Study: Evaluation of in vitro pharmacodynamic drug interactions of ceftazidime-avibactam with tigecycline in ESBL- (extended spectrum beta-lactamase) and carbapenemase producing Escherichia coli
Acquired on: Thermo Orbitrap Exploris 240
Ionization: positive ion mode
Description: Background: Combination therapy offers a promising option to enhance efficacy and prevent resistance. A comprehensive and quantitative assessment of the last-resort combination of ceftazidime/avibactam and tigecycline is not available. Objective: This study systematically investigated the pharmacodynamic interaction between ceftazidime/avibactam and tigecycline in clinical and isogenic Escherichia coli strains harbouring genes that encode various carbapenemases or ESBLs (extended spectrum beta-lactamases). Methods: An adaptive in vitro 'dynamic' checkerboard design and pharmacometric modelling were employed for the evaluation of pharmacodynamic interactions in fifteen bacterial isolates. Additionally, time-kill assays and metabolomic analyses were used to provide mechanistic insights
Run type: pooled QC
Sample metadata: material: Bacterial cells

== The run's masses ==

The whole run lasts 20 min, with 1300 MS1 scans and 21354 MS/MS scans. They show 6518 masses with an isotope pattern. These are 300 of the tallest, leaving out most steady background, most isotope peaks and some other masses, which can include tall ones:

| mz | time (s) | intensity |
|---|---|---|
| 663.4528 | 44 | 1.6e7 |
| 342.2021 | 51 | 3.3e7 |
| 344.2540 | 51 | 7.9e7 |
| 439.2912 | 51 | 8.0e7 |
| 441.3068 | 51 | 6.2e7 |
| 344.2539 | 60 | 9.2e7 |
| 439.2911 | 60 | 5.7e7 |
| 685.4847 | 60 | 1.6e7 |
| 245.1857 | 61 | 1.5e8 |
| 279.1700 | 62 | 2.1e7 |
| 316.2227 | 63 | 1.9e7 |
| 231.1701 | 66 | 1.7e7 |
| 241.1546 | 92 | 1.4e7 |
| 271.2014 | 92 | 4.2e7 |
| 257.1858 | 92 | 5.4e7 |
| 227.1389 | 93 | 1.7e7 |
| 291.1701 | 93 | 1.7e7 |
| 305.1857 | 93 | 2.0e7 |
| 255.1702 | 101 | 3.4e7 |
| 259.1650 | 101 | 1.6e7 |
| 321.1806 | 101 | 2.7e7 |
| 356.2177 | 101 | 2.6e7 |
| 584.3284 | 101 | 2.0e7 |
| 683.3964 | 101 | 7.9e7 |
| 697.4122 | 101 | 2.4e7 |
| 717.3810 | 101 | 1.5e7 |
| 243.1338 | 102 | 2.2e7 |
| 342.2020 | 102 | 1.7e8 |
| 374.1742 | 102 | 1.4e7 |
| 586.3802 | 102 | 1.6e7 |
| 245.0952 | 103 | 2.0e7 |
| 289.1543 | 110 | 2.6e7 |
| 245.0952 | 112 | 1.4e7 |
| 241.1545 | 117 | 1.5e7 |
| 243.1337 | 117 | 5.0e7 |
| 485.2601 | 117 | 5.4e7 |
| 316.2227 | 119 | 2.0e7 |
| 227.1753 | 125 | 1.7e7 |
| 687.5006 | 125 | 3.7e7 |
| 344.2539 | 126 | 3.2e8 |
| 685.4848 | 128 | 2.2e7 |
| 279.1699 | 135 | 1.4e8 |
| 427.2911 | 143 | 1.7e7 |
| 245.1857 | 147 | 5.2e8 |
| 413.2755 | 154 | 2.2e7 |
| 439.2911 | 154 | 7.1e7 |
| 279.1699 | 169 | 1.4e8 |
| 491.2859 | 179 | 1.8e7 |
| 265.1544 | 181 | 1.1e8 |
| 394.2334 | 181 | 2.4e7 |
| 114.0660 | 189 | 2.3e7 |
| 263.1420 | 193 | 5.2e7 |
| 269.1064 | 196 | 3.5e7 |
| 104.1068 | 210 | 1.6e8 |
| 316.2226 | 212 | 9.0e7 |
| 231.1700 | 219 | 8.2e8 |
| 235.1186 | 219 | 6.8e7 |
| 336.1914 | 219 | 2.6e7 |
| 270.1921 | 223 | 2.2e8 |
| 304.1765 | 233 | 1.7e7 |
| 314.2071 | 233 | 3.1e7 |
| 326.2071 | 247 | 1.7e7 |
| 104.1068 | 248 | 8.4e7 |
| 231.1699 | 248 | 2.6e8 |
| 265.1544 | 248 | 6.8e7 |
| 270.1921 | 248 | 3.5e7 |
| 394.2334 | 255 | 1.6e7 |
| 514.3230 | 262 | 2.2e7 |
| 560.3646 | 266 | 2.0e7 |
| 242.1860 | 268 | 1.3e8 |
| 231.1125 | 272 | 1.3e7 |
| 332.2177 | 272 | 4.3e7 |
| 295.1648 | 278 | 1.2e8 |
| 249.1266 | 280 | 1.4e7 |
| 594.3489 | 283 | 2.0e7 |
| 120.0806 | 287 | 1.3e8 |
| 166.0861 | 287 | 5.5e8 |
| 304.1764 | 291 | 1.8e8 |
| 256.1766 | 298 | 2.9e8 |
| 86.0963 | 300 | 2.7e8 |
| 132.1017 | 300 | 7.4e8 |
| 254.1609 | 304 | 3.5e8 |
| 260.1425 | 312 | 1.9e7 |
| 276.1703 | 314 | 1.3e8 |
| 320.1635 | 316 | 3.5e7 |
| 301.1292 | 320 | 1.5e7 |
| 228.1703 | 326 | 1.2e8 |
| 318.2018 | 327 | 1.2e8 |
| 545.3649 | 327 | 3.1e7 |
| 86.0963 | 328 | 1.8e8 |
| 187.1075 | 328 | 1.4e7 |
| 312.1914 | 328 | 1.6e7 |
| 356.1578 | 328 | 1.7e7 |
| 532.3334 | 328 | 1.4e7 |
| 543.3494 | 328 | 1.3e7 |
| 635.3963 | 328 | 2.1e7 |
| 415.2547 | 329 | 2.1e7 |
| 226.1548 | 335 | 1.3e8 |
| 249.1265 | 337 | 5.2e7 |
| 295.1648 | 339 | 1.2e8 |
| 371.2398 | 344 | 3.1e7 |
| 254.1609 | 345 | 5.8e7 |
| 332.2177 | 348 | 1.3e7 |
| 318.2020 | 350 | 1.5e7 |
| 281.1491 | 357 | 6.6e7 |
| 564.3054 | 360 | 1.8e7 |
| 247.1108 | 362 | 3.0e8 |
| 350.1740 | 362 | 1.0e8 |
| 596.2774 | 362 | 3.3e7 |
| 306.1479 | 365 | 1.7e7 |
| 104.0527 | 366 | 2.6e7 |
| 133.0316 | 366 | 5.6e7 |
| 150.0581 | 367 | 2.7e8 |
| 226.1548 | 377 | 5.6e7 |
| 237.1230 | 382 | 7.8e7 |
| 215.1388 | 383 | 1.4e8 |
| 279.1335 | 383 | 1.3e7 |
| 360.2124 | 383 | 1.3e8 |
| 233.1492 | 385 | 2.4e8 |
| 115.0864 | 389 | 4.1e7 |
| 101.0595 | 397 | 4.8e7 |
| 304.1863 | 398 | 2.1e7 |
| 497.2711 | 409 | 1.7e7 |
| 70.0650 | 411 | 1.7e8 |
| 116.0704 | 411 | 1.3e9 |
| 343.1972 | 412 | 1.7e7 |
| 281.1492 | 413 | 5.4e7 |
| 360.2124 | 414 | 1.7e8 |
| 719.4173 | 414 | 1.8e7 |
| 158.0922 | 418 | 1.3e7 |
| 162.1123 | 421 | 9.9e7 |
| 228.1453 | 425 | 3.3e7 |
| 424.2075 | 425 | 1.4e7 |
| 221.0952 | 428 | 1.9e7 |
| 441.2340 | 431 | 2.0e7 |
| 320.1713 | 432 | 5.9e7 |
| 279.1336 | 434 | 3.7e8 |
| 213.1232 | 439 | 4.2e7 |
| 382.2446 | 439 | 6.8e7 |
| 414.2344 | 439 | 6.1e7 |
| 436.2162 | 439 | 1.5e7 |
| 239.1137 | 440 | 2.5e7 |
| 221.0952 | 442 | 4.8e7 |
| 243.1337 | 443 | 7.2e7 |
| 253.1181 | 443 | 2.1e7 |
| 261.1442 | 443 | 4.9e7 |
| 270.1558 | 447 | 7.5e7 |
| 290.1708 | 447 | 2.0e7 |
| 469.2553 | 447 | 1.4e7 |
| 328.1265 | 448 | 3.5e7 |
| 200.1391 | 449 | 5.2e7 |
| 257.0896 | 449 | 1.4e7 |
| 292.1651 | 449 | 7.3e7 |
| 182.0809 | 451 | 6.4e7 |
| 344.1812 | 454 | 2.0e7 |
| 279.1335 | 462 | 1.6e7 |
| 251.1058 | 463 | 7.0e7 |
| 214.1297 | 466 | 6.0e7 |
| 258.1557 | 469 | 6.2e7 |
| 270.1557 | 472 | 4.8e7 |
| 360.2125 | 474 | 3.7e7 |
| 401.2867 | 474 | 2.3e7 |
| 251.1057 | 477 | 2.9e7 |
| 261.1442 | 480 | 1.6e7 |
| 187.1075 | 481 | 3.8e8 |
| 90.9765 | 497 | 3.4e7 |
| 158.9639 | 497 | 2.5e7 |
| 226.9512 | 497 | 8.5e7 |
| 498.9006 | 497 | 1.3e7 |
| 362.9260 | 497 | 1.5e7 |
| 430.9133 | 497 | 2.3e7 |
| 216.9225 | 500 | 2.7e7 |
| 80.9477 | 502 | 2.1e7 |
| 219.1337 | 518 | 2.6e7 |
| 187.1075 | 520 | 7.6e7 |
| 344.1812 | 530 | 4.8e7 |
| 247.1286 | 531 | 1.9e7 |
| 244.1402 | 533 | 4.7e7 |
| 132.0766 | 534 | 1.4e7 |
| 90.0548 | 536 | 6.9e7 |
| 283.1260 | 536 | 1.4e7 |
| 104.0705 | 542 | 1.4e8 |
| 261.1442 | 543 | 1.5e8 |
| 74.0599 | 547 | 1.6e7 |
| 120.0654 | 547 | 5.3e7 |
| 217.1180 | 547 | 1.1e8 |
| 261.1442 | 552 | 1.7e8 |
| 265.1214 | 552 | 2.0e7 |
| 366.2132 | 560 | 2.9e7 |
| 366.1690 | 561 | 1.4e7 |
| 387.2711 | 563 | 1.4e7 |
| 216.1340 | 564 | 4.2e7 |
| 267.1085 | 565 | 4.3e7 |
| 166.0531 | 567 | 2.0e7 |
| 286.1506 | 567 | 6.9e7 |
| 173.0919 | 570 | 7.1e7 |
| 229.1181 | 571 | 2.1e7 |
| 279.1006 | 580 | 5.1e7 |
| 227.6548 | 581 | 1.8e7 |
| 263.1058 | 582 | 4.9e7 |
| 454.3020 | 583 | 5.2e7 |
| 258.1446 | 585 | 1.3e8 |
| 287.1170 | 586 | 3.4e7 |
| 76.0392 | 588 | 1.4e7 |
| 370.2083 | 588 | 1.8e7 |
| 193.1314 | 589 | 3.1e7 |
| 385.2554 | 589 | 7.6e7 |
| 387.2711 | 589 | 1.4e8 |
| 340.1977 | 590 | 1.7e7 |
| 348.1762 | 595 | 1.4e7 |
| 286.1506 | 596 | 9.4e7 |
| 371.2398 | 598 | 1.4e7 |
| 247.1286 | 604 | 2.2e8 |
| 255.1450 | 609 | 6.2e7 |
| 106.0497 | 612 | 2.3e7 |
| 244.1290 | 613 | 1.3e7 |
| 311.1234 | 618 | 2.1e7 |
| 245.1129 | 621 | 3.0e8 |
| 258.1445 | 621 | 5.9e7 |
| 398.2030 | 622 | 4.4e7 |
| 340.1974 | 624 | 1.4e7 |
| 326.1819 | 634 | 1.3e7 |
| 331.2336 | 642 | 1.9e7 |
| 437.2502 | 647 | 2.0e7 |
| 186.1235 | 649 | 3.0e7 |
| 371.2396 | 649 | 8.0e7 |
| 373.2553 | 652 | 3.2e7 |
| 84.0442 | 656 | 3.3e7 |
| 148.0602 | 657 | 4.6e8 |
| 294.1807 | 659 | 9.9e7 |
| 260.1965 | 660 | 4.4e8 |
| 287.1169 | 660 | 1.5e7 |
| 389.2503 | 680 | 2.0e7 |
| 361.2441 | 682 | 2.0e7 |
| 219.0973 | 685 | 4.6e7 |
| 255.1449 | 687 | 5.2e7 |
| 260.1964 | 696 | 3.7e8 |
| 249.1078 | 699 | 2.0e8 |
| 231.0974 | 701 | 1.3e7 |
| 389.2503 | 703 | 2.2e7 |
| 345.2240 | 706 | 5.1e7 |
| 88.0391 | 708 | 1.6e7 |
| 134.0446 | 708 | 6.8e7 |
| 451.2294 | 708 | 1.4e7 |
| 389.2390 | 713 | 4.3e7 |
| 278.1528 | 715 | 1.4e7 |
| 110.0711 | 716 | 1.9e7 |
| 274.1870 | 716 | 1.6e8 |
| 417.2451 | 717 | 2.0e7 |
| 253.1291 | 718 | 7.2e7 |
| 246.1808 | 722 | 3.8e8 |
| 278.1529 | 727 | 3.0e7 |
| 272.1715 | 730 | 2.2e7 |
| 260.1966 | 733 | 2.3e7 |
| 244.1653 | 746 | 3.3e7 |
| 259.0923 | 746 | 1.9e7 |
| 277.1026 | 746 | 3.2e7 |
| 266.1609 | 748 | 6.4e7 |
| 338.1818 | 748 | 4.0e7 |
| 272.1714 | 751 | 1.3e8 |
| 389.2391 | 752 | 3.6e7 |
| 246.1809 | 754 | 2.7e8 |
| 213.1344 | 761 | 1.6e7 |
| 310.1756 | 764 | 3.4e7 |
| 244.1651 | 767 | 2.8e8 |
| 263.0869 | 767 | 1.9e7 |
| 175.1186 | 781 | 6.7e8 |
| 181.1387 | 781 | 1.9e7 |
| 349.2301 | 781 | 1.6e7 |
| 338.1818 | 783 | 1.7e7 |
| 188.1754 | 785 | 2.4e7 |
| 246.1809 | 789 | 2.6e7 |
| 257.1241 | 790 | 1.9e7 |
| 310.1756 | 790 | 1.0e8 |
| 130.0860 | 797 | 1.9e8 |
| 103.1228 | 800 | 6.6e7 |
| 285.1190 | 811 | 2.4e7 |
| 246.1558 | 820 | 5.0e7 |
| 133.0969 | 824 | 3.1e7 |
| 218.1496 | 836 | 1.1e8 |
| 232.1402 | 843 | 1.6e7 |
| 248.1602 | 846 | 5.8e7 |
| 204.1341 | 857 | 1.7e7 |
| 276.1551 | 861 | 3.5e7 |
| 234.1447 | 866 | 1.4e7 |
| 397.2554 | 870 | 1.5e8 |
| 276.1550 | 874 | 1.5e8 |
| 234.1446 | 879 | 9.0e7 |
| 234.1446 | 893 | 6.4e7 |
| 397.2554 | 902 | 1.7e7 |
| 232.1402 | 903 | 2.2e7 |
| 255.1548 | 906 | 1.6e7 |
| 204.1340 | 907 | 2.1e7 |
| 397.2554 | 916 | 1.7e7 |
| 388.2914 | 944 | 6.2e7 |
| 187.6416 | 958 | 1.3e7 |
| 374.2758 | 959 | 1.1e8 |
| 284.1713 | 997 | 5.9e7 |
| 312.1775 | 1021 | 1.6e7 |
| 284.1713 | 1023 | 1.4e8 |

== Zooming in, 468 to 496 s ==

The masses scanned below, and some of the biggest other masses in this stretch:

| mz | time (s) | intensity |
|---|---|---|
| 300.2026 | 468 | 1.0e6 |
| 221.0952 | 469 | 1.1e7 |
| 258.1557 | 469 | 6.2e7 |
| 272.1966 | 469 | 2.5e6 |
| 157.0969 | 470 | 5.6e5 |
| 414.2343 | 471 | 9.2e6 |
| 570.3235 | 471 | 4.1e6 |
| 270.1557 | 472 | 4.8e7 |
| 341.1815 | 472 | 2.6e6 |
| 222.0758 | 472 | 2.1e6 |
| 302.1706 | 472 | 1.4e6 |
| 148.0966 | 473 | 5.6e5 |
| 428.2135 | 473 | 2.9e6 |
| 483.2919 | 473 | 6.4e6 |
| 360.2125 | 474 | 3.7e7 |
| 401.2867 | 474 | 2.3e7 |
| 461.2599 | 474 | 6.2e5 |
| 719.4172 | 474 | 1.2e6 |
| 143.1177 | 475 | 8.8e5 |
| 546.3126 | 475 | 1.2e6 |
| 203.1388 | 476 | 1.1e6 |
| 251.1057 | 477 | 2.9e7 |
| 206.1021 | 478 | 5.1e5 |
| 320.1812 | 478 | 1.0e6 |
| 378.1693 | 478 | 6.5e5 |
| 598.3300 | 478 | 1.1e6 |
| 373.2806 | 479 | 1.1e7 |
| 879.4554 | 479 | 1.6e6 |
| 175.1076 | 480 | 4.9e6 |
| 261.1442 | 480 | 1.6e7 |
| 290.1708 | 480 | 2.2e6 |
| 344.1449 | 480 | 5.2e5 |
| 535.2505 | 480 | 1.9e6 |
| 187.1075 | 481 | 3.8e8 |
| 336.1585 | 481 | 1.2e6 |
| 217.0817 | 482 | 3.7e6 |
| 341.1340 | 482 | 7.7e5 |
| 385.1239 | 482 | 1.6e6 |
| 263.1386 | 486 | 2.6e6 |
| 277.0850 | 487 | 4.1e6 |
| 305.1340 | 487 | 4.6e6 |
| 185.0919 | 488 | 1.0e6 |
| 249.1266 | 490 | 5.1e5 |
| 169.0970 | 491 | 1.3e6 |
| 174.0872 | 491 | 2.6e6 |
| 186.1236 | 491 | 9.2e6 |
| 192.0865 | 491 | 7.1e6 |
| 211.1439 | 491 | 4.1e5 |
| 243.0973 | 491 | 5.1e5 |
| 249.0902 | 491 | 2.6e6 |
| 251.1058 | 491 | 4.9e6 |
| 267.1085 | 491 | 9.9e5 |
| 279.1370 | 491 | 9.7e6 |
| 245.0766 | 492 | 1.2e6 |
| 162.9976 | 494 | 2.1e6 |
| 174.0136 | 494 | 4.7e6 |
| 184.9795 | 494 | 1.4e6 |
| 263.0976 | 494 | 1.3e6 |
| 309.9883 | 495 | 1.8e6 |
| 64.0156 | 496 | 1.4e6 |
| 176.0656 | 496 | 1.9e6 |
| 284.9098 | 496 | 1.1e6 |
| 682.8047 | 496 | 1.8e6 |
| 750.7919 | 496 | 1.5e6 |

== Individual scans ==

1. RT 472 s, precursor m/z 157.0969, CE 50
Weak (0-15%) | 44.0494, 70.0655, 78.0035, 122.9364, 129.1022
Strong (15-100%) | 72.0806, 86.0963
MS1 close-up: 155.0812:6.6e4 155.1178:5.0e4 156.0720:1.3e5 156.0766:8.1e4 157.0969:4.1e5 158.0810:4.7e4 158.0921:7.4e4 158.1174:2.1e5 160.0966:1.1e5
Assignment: Likely formula C7H12N2O2 ([M+H]+, ion C7H13N2O2+).
Peak formulas, by exact mass:
129.1022 C6H13N2O+ (CO lost)
86.0963 C5H12N+ (C2HNO2 lost)
72.0806 C4H10N+ (C3H3NO2 lost)
70.0655 C4H8N+ (C3H5NO2 lost)
44.0494 C2H6N+

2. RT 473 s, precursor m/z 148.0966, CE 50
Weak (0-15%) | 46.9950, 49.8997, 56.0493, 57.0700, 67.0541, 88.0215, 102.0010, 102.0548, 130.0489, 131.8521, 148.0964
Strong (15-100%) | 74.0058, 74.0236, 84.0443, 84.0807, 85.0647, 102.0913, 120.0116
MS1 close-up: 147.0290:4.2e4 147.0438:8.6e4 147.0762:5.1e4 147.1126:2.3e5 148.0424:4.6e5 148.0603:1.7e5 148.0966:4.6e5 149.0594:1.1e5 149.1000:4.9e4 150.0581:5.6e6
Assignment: Ion formula C6H14NO3+; adduct and structure open. Likely class: Carboxylic acids and derivatives. The spectrum may be mixed.
Peak formulas, by exact mass:
148.0964 C6H14NO3+ (precursor)
102.0913 C5H12NO+ (CH2O2 lost)
102.0548 C4H8NO2+ (C2H6O lost)
85.0647 C5H9O+ (CH5NO2 lost)
84.0807 C5H10N+ (CH2O2 + H2O lost)
84.0443 C4H6NO+
74.0236 C2H4NO2+ (C4H10O lost)
67.0541 C5H7+
57.0700 C4H9+ (C2H5NO3 lost)
56.0493 C3H6N+ (C3H8O3 lost)

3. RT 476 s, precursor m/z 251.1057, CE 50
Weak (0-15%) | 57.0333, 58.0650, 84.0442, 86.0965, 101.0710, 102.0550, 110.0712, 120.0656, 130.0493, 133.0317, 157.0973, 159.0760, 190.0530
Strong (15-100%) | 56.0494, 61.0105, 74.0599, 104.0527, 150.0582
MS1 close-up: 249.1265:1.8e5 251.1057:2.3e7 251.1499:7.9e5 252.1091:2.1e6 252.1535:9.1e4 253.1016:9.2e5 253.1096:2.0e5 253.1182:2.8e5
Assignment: C9H18N2O4S, [M+H]+: Thr-Met or an isomer (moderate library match). CSCCC(NC(=O)C(N)C(C)O)C(=O)O. Class: Organic acids and derivatives > Carboxylic acids and derivatives.
Peak formulas, by exact mass:
190.0530 C7H12NO3S+ (C2H7NO lost)
159.0760 C6H11N2O3+ (C3H8OS lost)
157.0973 C7H13N2O2+ (C2H6O2S lost)
150.0582 C5H12NO2S+
133.0317 C5H9O2S+
130.0493 C5H8NO3+
104.0527 C4H10NS+
102.0550 C4H8NO2+
101.0710 C4H9N2O+
86.0965 C5H12N+
84.0442 C4H6NO+
74.0599 C3H8NO+
61.0105 C2H5S+
58.0650 C3H8N+
57.0333 C3H5O+
56.0494 C3H6N+

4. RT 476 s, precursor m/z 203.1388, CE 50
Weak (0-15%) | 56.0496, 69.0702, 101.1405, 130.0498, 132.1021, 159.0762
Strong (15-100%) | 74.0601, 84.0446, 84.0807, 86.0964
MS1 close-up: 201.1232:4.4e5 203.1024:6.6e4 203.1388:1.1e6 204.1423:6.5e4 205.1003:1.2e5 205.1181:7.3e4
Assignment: Likely formula C9H18N2O3 ([M+H]+, ion C9H19N2O3+). Likely class: Carboxylic acids and derivatives.
Chance of each structure for C9H18N2O3 [M+H]+:
Ala-Ile, CCC(C)C(NC(=O)C(C)N)C(=O)O (13%)
Ala-Leu, CC(C)CC(NC(=O)C(C)N)C(=O)O (4%)
not listed (83%)
Peak formulas, by exact mass:
159.0762 C6H11N2O3+ (C3H8 lost)
132.1021 C6H14NO2+ (C3H5NO lost)
130.0498 C5H8NO3+ (C4H11N lost)
86.0964 C5H12N+
84.0807 C5H10N+
84.0446 C4H6NO+
74.0601 C3H8NO+
69.0702 C5H9+
56.0496 C3H6N+

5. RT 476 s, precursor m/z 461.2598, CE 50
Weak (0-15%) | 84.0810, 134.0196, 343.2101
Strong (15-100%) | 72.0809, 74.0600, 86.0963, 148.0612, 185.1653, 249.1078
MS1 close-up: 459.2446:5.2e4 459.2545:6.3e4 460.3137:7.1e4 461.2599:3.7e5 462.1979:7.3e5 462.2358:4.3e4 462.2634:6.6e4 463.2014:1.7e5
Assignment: Likely formula C20H36N4O8 ([M+H]+, ion C20H37N4O8+). Likely class: Polypeptides.
Peak formulas, by exact mass:
343.2101 C16H29N3O5+•
249.1078 C9H17N2O6+
185.1653 C10H21N2O+
148.0612 C5H10NO4+
86.0963 C5H12N+
84.0810 C5H10N+
74.0600 C3H8NO+
72.0809 C4H10N+

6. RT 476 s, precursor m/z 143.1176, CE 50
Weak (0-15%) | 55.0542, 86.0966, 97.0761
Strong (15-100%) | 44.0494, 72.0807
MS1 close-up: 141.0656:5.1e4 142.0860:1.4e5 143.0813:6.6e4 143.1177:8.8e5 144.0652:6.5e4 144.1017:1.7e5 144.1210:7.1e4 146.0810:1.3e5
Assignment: Ion formula C7H15N2O+; adduct and structure open. May be an in-source fragment.
Peak formulas, by exact mass:
97.0761 C5H9N2+ (C2H6O lost)
86.0966 C5H12N+ (C2H3NO lost)
72.0807 C4H10N+ (C3H5NO lost)
55.0542 C4H7+ (C3H8N2O lost)
44.0494 C2H6N+ (C5H9NO lost)

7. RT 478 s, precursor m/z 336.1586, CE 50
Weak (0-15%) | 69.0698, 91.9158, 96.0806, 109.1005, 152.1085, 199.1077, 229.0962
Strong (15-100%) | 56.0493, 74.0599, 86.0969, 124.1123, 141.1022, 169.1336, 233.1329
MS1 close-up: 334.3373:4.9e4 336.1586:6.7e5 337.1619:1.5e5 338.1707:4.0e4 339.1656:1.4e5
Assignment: Likely formula C13H25N3O5S ([M+H]+, ion C13H26N3O5S+). Likely class: Polypeptides.
Peak formulas, by exact mass:
199.1077 C9H15N2O3+
169.1336 C9H17N2O+
141.1022 C7H13N2O+
124.1123 C8H14N+
109.1005 C8H13+
96.0806 C6H10N+
86.0969 C5H12N+
74.0599 C3H8NO+
69.0698 C5H9+
56.0493 C3H6N+

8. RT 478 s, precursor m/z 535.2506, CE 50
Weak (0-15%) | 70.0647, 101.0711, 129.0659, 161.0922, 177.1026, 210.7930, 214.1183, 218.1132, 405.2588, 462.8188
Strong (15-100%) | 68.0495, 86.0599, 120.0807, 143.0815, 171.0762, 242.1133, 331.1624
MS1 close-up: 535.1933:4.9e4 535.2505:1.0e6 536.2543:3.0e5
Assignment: Likely formula C24H34N6O8 ([M+H]+, ion C24H35N6O8+). Likely class: Carboxylic acids and derivatives.
Chance of each structure for C24H34N6O8 [M+H]+:
CC(NC(=O)C(C)NC(=O)CNC(=O)C1CC(O)CN1C(=O)C(Cc1ccccc1)NC(=O)CN)C(=O)O (in silico) (19%)
not listed (81%)
Peak formulas, by exact mass:
331.1624 C15H25NO7+•
242.1133 C10H16N3O4+
218.1132 C8H16N3O4+
177.1026 C10H13N2O+
171.0762 C7H11N2O3+
161.0922 C6H13N2O3+
143.0815 C6H11N2O2+
129.0659 C5H9N2O2+
120.0807 C8H10N+
101.0711 C4H9N2O+
86.0599 C4H8NO+
68.0495 C4H6N+

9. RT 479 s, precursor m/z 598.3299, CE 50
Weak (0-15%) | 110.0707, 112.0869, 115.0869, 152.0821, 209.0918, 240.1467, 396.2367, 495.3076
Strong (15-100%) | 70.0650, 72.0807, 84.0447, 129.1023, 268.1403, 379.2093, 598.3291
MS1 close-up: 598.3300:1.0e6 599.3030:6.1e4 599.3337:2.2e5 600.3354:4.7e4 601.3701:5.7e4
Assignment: Likely formula C25H43N9O8 ([M+H]+, ion C25H44N9O8+). Likely class: Polypeptides.
Chance of each structure for C25H43N9O8 [M+H]+:
CC(C)C(NC(=O)CNC(=O)C(CCCNC(=N)N)NC(=O)C1CCC(=O)N1)C(=O)NC(C(=O)NCC(=O)O)C(C)C (in silico) (22%)
not listed (78%)
Peak formulas, by exact mass:
598.3291 C25H44N9O8+ (precursor)
379.2093 C17H27N6O4+
268.1403 C11H18N5O3+
240.1467 C12H20N2O3+•
209.0918 C10H13N2O3+
152.0821 C7H10N3O+
129.1023 C6H13N2O+
115.0869 C5H11N2O+
112.0869 C5H10N3+
110.0707 C5H8N3+
84.0447 C4H6NO+
72.0807 C4H10N+
70.0650 C4H8N+

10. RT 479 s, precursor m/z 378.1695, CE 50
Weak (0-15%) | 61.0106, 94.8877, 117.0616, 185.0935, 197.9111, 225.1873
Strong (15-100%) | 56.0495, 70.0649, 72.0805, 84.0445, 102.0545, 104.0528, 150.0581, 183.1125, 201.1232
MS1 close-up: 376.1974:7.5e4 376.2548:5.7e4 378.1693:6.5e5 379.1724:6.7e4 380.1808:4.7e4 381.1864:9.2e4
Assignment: Likely formula C15H27N3O6S ([M+H]+, ion C15H28N3O6S+).
Chance of each structure for C15H27N3O6S [M+H]+:
Glu-Val-Met, CSCCC(NC(=O)C(NC(=O)C(N)CCC(=O)O)C(C)C)C(=O)O (53%)
not listed (47%)
Peak formulas, by exact mass:
201.1232 C9H17N2O3+
183.1125 C9H15N2O2+
150.0581 C5H12NO2S+
104.0528 C4H10NS+
102.0545 C4H8NO2+
84.0445 C4H6NO+
72.0805 C4H10N+
70.0649 C4H8N+
61.0106 C2H5S+
56.0495 C3H6N+

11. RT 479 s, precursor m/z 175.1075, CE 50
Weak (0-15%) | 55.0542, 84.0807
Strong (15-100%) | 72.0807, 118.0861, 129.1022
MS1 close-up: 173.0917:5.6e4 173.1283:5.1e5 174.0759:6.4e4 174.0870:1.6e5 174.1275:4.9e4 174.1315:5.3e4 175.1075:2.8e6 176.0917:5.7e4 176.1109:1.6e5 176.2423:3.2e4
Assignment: Ion formula C7H15N2O3+; adduct and structure open. Likely class: Carboxylic acids and derivatives.
Peak formulas, by exact mass:
129.1022 C6H13N2O+ (CH2O2 lost)
118.0861 C5H12NO2+ (C2H3NO lost)
72.0807 C4H10N+
55.0542 C4H7+

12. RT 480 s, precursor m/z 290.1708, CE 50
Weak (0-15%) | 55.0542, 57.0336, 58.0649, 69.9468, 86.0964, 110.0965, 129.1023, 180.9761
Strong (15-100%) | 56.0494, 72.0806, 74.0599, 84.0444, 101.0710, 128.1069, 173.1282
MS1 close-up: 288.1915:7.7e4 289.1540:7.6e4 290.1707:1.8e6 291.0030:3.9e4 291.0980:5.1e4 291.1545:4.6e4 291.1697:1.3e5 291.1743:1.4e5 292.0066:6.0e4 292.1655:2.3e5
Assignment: Tentatively Thr-Val-Ala, CC(NC(=O)C(NC(=O)C(N)C(C)O)C(C)C)C(=O)O or a related isomer (C12H23N3O5, [M+H]+).
Peak formulas, by exact mass:
173.1282 C8H17N2O2+
129.1023 C6H13N2O+
128.1069 C7H14NO+
110.0965 C7H12N+
101.0710 C4H9N2O+
86.0964 C5H12N+
84.0444 C4H6NO+
74.0599 C3H8NO+
72.0806 C4H10N+
58.0649 C3H8N+
57.0336 C3H5O+
56.0494 C3H6N+
55.0542 C4H7+

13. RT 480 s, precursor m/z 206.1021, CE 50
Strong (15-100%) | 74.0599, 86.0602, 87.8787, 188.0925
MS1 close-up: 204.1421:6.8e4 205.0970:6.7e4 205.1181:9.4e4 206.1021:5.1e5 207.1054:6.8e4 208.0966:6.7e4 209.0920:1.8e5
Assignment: Ion formula C8H16NO5+; adduct and structure open.
Peak formulas, by exact mass:
188.0925 C8H14NO4+ (H2O lost)
86.0602 C4H8NO+
74.0599 C3H8NO+

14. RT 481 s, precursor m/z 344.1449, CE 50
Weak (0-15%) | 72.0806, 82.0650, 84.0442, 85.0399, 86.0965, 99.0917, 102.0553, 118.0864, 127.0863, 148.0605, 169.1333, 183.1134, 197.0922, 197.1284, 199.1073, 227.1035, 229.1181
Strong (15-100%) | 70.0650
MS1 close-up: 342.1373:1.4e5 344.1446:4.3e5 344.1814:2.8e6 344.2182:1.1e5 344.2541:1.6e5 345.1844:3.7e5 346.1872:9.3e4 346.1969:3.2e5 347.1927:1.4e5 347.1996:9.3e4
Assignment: Likely formula C14H21N3O7 ([M+H]+, ion C14H22N3O7+).
Peak formulas, by exact mass:
199.1073 C9H15N2O3+
197.0922 C9H13N2O3+
127.0863 C6H11N2O+
84.0442 C4H6NO+
72.0806 C4H10N+
70.0650 C4H8N+

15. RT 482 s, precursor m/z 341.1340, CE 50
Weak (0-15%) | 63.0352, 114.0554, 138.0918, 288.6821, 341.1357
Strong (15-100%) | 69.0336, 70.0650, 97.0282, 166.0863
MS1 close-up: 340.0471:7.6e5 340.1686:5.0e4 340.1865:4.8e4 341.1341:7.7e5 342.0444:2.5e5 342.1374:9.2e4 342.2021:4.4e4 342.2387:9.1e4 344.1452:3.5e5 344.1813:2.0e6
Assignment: Likely formula C15H20N2O7 ([M+H]+, ion C15H21N2O7+). Likely class: Carboxylic acids and derivatives.
Peak formulas, by exact mass:
341.1357 C15H21N2O7+ (precursor)
166.0863 C9H12NO2+
138.0918 C8H12NO+
114.0554 C5H8NO2+
97.0282 C5H5O2+
70.0650 C4H8N+
69.0336 C4H5O+

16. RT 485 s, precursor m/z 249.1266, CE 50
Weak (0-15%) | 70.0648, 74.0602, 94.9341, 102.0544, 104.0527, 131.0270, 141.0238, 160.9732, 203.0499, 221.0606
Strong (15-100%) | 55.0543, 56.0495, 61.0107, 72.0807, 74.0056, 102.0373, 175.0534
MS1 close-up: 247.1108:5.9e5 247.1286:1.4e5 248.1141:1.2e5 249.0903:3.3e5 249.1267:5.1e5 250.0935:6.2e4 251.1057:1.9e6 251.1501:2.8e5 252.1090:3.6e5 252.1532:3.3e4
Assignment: Likely formula C10H20N2O3S ([M+H]+, ion C10H21N2O3S+). Likely class: Carboxylic acids and derivatives.
Peak formulas, by exact mass:
175.0534 C6H11N2O2S+ (C4H10O lost)
131.0270 C4H7N2OS+
104.0527 C4H10NS+
102.0544 C4H8NO2+
102.0373 C4H8NS+
74.0602 C3H8NO+
74.0056 C2H4NS+
72.0807 C4H10N+
70.0648 C4H8N+
61.0107 C2H5S+
56.0495 C3H6N+
55.0543 C4H7+

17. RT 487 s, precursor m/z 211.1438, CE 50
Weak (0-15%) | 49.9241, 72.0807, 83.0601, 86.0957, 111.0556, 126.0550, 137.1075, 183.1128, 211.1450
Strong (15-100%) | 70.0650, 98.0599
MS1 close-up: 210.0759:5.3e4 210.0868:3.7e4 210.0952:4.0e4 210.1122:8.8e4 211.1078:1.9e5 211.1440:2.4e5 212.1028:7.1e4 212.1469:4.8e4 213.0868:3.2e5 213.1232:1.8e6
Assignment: Ion formula C11H19N2O2+; adduct and structure open. Likely class: Carboxylic acids and derivatives.
Peak formulas, by exact mass:
211.1450 C11H19N2O2+ (precursor)
183.1128 C9H15N2O2+ (C2H4 lost)
137.1075 C8H13N2+ (C3H6O2 lost)
126.0550 C6H8NO2+ (C5H11N lost)
111.0556 C5H7N2O+
98.0599 C5H8NO+
86.0957 C5H12N+
83.0601 C4H7N2+
72.0807 C4H10N+
70.0650 C4H8N+

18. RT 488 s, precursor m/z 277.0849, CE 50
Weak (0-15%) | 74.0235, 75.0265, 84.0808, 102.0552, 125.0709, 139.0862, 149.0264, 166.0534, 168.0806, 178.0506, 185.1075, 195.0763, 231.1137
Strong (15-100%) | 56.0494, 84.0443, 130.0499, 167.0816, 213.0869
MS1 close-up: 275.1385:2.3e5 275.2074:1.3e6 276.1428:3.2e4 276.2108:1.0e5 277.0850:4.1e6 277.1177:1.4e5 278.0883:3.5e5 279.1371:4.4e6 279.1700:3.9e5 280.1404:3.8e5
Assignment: Ion formula C10H17N2O5S+; adduct and structure open. Likely class: Carboxylic acids and derivatives.
Peak formulas, by exact mass:
213.0869 C9H13N2O4+ (CH4OS lost)
195.0763 C9H11N2O3+
167.0816 C8H11N2O2+
166.0534 C5H12NO3S+
130.0499 C5H8NO3+
102.0552 C4H8NO2+
84.0808 C5H10N+
84.0443 C4H6NO+
74.0235 C2H4NO2+
56.0494 C3H6N+

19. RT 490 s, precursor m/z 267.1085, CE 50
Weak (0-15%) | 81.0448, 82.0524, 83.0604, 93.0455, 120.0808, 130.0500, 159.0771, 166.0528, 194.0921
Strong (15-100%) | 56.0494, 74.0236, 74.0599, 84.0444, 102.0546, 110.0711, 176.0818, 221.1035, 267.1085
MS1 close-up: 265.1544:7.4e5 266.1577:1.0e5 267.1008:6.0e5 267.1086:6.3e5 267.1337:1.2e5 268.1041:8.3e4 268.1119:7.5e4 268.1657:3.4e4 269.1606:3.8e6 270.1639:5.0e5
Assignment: Ion formula C11H15N4O4+; adduct and structure open. Likely class: Carboxylic acids and derivatives.
Chance of each structure:
O=C1CCC(C(=O)NC(Cc2cnc[nH]2)C(=O)O)N1 as [M+H]+ (21%)
gamma-Glu-His, NC(CCC(=O)NC(Cc1cnc[nH]1)C(=O)O)C(=O)O as [M+H-H2O]+ (7%)
not listed (72%)
Peak formulas, by exact mass:
267.1085 C11H15N4O4+ (precursor)
221.1035 C10H13N4O2+ (CH2O2 lost)
194.0921 C9H12N3O2+ (C2H3NO2 lost)
176.0818 C9H10N3O+ (C2H5NO3 lost)
159.0771 C6H11N2O3+
130.0500 C5H8NO3+
120.0808 C8H10N+
110.0711 C5H8N3+
102.0546 C4H8NO2+
93.0455 C5H5N2+
84.0444 C4H6NO+
83.0604 C4H7N2+
81.0448 C4H5N2+
74.0599 C3H8NO+
74.0236 C2H4NO2+
56.0494 C3H6N+

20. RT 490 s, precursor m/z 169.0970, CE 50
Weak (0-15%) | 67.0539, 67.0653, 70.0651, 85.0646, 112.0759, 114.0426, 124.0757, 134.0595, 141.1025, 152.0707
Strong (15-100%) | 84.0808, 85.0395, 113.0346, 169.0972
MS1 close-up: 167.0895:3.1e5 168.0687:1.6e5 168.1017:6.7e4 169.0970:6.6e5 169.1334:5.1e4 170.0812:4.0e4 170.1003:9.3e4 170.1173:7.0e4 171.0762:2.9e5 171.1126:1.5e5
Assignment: Ion formula C8H13N2O2+; adduct and structure open.
Peak formulas, by exact mass:
169.0972 C8H13N2O2+ (precursor)
152.0707 C8H10NO2+ (NH3 lost)
141.1025 C7H13N2O+ (CO lost)
134.0595 C8H8NO+ (H2O + NH3 lost)
124.0757 C7H10NO+ (CH3NO lost)
113.0346 C4H5N2O2+ (C4H8 lost)
112.0759 C6H10NO+ (C2H3NO lost)
85.0646 C5H9O+ (C3H4N2O lost)
85.0395 C3H5N2O+ (C5H8O lost)
84.0808 C5H10N+ (C3H3NO2 lost)
70.0651 C4H8N+ (C4H5NO2 lost)
67.0539 C5H7+

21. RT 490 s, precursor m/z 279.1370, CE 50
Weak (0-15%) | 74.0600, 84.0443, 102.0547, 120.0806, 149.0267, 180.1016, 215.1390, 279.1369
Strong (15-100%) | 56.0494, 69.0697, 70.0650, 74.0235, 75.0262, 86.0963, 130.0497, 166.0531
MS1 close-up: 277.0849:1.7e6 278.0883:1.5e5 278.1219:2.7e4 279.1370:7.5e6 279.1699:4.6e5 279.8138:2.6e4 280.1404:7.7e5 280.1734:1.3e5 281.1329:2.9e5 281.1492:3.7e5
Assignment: Likely formula C11H22N2O4S ([M+H]+, ion C11H23N2O4S+). Likely class: Carboxylic acids and derivatives.
Chance of each structure for C11H22N2O4S [M+H]+:
Ile-Met(O), CCC(C)C(N)C(=O)NC(CC[S+](C)[O-])C(=O)O (32%)
CC(C)CC(N)C(=O)NC(CCS(C)=O)C(=O)O (9%)
not listed (59%)
Peak formulas, by exact mass:
279.1369 C11H23N2O4S+ (precursor)
215.1390 C10H19N2O3+ (CH4OS lost)
166.0531 C5H12NO3S+
149.0267 C5H9O3S+
130.0497 C5H8NO3+
120.0806 C8H10N+
102.0547 C4H8NO2+
86.0963 C5H12N+
84.0443 C4H6NO+
74.0235 C2H4NO2+
70.0650 C4H8N+
69.0697 C5H9+
56.0494 C3H6N+

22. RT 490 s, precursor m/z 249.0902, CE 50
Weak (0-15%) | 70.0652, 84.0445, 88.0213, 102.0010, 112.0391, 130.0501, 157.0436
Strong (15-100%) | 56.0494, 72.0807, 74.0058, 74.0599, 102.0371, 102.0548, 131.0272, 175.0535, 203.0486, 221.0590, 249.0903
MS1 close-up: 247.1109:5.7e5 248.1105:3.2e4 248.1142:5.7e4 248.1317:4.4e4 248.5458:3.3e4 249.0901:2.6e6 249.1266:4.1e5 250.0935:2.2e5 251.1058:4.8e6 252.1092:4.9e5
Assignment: Tentative composition C9H17N2O4S+. Likely class: Carboxylic acids and derivatives.
Peak formulas, by exact mass:
249.0903 C9H17N2O4S+ (precursor)
221.0590 C7H13N2O4S+ (C2H4 lost)
203.0486 C7H11N2O3S+ (C2H6O lost)
175.0535 C6H11N2O2S+ (C3H6O2 lost)
157.0436 C6H9N2OS+ (C3H8O3 lost)
131.0272 C4H7N2OS+
130.0501 C5H8NO3+
112.0391 C5H6NO2+
102.0548 C4H8NO2+
102.0371 C4H8NS+
102.0010 C3H4NOS+
88.0213 C3H6NS+
84.0445 C4H6NO+
74.0599 C3H8NO+
74.0058 C2H4NS+
72.0807 C4H10N+
70.0652 C4H8N+
56.0494 C3H6N+

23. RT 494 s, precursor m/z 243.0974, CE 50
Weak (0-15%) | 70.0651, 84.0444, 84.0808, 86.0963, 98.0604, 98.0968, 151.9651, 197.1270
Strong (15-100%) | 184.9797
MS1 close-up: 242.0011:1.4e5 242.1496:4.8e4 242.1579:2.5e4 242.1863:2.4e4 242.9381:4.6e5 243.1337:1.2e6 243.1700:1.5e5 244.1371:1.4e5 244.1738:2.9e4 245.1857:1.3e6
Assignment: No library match. Formula: undetermined. By mass alone: 98.0968 C6H12N+, 98.0604 C5H8NO+, 86.0963 C5H12N+, 84.0808 C5H10N+, 84.0444 C4H6NO+, 70.0651 C4H8N+. The spectrum may be mixed.

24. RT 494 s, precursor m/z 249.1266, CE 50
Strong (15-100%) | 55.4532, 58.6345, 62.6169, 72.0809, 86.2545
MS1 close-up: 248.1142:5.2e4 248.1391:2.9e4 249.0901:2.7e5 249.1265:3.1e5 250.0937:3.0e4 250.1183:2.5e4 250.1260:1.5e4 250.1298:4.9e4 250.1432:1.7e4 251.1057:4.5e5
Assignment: Likely formula C10H20N2O3S ([M+H]+, ion C10H21N2O3S+). Likely class: Carboxylic acids and derivatives. This scan alone may not settle the call.
Peak formulas, by exact mass:
72.0809 C4H10N+

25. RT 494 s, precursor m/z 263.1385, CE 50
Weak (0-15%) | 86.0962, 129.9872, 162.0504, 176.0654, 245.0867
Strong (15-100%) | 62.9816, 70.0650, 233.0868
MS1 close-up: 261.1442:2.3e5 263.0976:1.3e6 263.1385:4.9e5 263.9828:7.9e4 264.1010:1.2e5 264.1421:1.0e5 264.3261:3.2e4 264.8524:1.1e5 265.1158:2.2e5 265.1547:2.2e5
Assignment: Likely Prolylyphenylalanine, O=C(O)C(Cc1ccccc1)NC(=O)C1CCCN1 or a close isomer (C14H18N2O3, [M+H]+). Likely class: Carboxylic acids and derivatives. The spectrum may be mixed.
Peak formulas, by exact mass:
86.0962 C5H12N+
70.0650 C4H8N+

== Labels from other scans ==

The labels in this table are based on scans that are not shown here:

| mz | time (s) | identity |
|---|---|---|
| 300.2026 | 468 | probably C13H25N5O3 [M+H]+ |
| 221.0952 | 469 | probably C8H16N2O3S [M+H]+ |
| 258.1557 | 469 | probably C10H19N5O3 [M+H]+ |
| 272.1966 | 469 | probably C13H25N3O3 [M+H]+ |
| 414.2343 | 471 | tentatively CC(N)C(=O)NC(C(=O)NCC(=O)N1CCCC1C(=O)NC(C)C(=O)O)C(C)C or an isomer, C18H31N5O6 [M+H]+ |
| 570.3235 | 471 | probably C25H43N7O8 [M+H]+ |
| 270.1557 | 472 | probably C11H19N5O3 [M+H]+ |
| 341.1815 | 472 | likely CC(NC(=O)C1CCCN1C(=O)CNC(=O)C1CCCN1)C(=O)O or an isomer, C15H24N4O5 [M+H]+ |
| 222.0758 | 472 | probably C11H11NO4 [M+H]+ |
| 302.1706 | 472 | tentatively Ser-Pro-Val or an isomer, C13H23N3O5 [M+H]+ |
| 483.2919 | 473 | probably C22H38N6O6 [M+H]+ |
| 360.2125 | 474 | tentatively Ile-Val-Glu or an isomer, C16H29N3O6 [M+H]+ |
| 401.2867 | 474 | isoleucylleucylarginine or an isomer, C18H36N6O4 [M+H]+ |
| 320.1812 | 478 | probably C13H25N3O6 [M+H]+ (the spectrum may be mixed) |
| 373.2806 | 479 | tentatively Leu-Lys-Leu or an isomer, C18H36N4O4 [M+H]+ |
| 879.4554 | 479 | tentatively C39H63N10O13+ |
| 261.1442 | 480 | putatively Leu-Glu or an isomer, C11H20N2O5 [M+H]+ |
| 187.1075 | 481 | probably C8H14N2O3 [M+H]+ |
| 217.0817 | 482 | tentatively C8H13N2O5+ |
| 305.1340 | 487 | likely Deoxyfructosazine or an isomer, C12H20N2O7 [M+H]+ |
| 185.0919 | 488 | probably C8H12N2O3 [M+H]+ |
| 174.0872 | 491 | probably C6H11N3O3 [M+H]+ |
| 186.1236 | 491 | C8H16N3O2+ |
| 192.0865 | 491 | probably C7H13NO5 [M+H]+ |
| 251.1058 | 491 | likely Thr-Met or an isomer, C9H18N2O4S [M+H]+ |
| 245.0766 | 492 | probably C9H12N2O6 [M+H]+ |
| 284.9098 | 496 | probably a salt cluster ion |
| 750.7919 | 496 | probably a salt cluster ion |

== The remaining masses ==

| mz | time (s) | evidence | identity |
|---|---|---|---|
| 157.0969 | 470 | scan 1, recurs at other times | probably C7H12N2O2 [M+H]+ (perhaps background, or a peak's tail) |
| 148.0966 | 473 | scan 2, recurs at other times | C6H14NO3+ (the spectrum may be mixed) (perhaps background, or a peak's tail) |
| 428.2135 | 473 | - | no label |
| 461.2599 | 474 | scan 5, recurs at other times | probably C20H36N4O8 [M+H]+ (perhaps background, or a peak's tail) |
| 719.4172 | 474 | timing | probably [2M+H]+ of the molecule that gives 360.2125 (tentatively Ile-Val-Glu or an isomer) |
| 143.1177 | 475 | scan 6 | C7H15N2O+ |
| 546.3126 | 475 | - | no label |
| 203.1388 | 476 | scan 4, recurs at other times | probably C9H18N2O3 [M+H]+ (perhaps background, or a peak's tail) |
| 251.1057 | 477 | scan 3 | tentatively Thr-Met or an isomer, C9H18N2O4S [M+H]+ |
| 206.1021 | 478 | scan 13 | C8H16NO5+ |
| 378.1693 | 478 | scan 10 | probably C15H27N3O6S [M+H]+ |
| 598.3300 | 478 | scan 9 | probably C25H43N9O8 [M+H]+ |
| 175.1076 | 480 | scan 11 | C7H15N2O3+ |
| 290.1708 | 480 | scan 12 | tentatively Thr-Val-Ala or an isomer, C12H23N3O5 [M+H]+ |
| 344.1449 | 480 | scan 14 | probably C14H21N3O7 [M+H]+ |
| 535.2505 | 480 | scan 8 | probably C24H34N6O8 [M+H]+ |
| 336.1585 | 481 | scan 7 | probably C13H25N3O5S [M+H]+ |
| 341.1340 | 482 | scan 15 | probably C15H20N2O7 [M+H]+ |
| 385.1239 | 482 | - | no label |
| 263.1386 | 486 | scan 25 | likely Prolylyphenylalanine or an isomer, C14H18N2O3 [M+H]+ (the spectrum may be mixed) |
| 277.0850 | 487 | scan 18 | C10H17N2O5S+ |
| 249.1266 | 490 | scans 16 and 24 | probably C10H20N2O3S [M+H]+ |
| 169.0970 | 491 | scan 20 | C8H13N2O2+ |
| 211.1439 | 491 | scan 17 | C11H19N2O2+ |
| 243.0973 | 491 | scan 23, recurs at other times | no label (perhaps background, or a peak's tail) |
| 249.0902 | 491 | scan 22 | tentatively C9H17N2O4S+ |
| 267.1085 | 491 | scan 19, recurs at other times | C11H15N4O4+ (perhaps background, or a peak's tail) |
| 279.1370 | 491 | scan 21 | probably C11H22N2O4S [M+H]+ |
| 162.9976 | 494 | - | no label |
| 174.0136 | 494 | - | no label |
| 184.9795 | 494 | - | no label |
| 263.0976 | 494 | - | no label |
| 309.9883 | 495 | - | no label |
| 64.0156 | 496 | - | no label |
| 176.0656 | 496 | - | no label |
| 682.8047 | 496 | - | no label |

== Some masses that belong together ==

- At 474 s, 2 masses probably come from one molecule, tentatively Ile-Val-Glu or an isomer (C16H29N3O6): 360.2125 [M+H]+ and 719.4172 [2M+H]+.